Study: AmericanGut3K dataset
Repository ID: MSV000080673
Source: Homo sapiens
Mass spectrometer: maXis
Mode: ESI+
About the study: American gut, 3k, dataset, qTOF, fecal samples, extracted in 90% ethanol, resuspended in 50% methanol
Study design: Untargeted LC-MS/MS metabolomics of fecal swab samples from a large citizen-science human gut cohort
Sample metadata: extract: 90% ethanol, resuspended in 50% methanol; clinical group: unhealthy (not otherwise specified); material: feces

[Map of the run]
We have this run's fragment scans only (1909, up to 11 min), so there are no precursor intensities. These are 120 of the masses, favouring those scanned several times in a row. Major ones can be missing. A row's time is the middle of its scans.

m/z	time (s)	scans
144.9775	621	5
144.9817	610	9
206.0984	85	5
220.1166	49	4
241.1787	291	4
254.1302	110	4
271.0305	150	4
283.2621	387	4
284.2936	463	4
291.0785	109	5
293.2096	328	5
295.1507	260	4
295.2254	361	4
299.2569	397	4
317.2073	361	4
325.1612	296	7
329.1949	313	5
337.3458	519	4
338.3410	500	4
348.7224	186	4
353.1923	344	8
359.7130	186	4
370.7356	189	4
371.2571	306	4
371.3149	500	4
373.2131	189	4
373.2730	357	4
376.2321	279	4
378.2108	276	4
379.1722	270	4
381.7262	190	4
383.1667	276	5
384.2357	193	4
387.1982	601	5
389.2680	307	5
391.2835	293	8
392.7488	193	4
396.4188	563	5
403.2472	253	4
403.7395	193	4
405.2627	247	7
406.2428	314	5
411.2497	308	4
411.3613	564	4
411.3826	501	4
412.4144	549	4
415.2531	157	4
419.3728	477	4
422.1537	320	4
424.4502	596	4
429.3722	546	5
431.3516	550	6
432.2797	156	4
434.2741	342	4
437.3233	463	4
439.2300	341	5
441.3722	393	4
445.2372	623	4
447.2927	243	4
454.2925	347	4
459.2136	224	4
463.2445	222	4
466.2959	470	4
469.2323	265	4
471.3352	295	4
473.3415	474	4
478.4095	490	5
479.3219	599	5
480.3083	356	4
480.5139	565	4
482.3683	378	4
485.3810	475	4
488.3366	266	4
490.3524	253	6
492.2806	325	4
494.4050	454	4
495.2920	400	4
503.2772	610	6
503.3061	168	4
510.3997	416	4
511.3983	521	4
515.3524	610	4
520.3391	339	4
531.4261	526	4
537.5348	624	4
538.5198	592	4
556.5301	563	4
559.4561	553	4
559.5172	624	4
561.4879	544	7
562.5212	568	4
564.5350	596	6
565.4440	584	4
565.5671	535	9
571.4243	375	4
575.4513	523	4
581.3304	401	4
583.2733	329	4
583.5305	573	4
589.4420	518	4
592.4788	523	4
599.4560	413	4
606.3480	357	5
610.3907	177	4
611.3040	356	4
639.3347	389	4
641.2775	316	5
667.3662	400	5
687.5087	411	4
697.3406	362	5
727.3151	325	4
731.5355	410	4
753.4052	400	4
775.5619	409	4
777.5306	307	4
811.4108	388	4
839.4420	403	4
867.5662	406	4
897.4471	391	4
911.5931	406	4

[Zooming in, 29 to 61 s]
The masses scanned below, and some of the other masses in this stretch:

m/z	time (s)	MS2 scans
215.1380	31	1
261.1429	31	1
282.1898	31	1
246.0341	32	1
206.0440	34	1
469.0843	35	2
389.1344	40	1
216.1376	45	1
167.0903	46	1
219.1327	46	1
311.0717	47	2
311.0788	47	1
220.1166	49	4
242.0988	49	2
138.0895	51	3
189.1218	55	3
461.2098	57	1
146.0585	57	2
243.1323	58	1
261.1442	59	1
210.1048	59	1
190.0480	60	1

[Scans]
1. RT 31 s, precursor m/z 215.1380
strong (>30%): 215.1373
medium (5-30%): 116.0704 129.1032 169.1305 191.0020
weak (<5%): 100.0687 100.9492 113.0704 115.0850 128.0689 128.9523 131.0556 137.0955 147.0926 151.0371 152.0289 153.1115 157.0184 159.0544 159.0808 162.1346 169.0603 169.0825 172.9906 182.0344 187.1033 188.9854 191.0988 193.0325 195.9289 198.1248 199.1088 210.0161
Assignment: Tentative composition C10H19N2O3+. This scan alone may not settle the call.

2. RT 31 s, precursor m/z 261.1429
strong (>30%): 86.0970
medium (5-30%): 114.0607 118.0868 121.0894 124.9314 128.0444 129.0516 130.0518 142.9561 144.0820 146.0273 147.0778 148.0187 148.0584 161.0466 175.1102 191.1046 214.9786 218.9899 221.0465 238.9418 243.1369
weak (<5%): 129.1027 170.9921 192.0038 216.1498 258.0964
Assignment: Likely formula C11H20N2O5 ([M+H]+, ion C11H21N2O5+). (p = 0.79). Likely class: Carboxylic acids and derivatives.
Fragment ions: 86.0970 C5H12N+; 118.0868 C5H12NO2+; 129.1027 C6H13N2O+; 148.0584 C5H10NO4+

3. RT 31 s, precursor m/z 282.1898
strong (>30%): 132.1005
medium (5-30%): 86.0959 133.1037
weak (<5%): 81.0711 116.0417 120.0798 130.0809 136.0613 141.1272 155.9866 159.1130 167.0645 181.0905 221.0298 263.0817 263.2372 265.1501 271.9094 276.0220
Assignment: Likely formula C12H27NO6 ([M+H]+, ion C12H28NO6+). This scan alone may not settle the call. (p = 0.77).
Structure candidates for C12H27NO6 [M+H]+, most likely first: OCCOCCOCCOCCN(CCO)CCO: 0.13; OCCOCCNCCOCCOCCOCCO: 0.05; not listed: 0.82
Fragment ions: 86.0959 C5H12N+; 132.1005 C6H14NO2+

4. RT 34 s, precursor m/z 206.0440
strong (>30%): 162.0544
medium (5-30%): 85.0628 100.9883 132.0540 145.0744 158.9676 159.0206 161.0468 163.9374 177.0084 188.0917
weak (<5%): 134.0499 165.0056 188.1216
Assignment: Tentative composition C10H8NO4+. (p = 0.61).
Fragment ions: 162.0544 C9H8NO2+ (CO2 lost)

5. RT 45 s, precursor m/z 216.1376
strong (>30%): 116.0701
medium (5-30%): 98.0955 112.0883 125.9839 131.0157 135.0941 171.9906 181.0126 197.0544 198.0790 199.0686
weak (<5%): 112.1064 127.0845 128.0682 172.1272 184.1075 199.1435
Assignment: By mass alone: 98.0955 C6H12N+.

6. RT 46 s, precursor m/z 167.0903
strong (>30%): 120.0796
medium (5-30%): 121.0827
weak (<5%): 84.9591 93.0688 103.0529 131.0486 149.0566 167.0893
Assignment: Likely Phenylalanine, NC(Cc1ccccc1)C(=O)O (C9H11NO2, [M+H]+). What was isolated is the M+1 isotope of that ion. (p = 0.72)

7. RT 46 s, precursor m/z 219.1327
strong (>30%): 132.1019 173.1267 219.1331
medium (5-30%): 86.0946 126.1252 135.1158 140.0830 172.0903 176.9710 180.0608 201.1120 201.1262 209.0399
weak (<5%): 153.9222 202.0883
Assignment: Likely formula C9H18N2O4 ([M+H]+, ion C9H19N2O4+). This scan alone may not settle the call. (p = 0.83).
Structure candidates for C9H18N2O4 [M+H]+, most likely first: Serylleucine, CC(C)CC(NC(=O)C(N)CO)C(=O)O: 0.15; CC(C)CC(NC(=O)C(O)CN)C(=O)O: 0.04; not listed: 0.81
Fragment ions: 86.0946 C5H12N+; 132.1019 C6H14NO2+ (C3H5NO2 lost); 173.1267 C8H17N2O2+ (CH2O2 lost); 219.1331 C9H19N2O4+ (precursor)

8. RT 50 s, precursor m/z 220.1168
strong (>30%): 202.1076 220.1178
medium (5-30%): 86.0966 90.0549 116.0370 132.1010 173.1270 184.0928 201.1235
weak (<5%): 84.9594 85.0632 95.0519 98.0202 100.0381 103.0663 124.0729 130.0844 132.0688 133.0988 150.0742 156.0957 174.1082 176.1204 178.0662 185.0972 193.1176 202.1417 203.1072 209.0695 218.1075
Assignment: Tentatively pantothenic acid, CC(C)(CO)C(O)C(=O)NCCC(=O)O (C9H17NO5, [M+H]+). This scan alone may not settle the call. (p = 0.54).
Structure candidates for C9H17NO5 [M+H]+, most likely first: pantothenic acid, CC(C)(CO)C(O)C(=O)NCCC(=O)O: 0.54; 3-[(2,4-dihydroxy-4-methylpentanoyl)amino]propanoic acid, CC(C)(O)CC(O)C(=O)NCCC(=O)O: 0.04; Hyacinthacine c2, OCC1CC(O)C2C(O)C(O)C(CO)N12: 0.04; not listed: 0.38
Fragment ions: 85.0632 C5H9O+; 86.0966 C5H12N+; 90.0549 C3H8NO2+; 100.0381 C4H6NO2+; 130.0844 C6H12NO2+ (C3H6O3 lost); 132.1010 C6H14NO2+ (C3H4O3 lost); 150.0742 C5H12NO4+ (C4H6O lost); 202.1076 C9H16NO4+ (H2O lost); 220.1178 C9H18NO5+ (precursor)

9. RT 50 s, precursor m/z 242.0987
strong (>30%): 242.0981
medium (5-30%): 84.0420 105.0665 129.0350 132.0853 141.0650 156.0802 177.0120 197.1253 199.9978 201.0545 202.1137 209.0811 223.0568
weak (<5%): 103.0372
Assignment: Elutes with scan 8, and the two masses fit one molecule, C9H17NO5, as [M+H]+ there and [M+Na]+ here. That would make the ion C9H17NNaO5+.

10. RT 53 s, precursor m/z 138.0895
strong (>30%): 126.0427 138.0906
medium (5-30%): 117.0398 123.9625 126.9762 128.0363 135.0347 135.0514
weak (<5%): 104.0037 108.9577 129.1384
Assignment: Tentative composition C8H12NO+. This scan alone may not settle the call. Much of the strong signal is not assigned to this ion.

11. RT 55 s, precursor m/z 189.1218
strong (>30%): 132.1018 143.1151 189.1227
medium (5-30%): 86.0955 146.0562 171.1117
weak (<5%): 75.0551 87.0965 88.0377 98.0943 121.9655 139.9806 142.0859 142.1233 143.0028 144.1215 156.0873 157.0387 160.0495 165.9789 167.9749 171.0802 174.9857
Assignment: Ion formula C8H17N2O3+; adduct and structure open. This scan alone may not settle the call.

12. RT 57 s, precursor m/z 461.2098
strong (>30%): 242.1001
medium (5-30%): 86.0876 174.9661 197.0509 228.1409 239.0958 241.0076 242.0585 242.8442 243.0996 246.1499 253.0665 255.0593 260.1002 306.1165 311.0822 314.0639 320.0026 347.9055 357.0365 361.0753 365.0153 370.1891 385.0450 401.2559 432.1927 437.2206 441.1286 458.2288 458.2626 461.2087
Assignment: Ion formula C18H34N2NaO10+; adduct and structure open. This scan alone may not settle the call. (p = 0.93).
Fragment ions: 197.0509 C6H10N2NaO4+; 255.0593 C8H12N2NaO6+; 461.2087 C18H34N2NaO10+ (precursor)

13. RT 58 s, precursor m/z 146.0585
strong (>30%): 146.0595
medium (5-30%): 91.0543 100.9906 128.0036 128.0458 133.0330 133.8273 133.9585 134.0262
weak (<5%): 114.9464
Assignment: Ion formula C9H8NO+; adduct and structure open. This scan alone may not settle the call.

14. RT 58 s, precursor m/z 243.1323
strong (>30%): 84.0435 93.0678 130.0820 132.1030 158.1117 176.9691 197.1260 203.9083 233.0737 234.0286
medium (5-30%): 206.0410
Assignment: Likely formula C11H18N2O4 ([M+H]+, ion C11H19N2O4+).

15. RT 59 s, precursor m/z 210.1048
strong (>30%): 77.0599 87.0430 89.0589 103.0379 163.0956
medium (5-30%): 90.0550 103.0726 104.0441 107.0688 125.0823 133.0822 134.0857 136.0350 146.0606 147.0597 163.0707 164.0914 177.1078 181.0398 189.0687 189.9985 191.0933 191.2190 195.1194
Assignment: No confident match or formula.

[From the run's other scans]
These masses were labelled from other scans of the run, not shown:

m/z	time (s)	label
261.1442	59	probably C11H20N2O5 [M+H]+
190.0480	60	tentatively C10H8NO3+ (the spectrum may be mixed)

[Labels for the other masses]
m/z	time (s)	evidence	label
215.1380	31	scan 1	tentatively C10H19N2O3+
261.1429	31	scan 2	probably C11H20N2O5 [M+H]+
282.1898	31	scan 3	probably C12H27NO6 [M+H]+
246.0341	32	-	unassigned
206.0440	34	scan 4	tentatively C10H8NO4+
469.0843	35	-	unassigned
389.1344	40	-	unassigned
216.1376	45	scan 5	unassigned
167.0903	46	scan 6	perhaps an isotope peak of C9H12NO2+
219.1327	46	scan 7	probably C9H18N2O4 [M+H]+
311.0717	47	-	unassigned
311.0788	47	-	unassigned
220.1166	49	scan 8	tentatively pantothenic acid, C9H17NO5 [M+H]+
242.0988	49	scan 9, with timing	probably [M+Na]+ of the molecule that gives 220.1166 (tentatively pantothenic acid)
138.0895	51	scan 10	tentatively C8H12NO+ (the spectrum may be mixed)
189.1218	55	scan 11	probably C8H17N2O3+
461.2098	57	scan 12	probably C18H34N2NaO10+
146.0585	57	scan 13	probably C9H8NO+
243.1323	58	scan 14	probably C11H18N2O4 [M+H]+
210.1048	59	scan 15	unassigned

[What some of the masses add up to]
- At 49 s, 2 masses probably come from one molecule, tentatively pantothenic acid (C9H17NO5): 220.1166 [M+H]+ and 242.0988 [M+Na]+.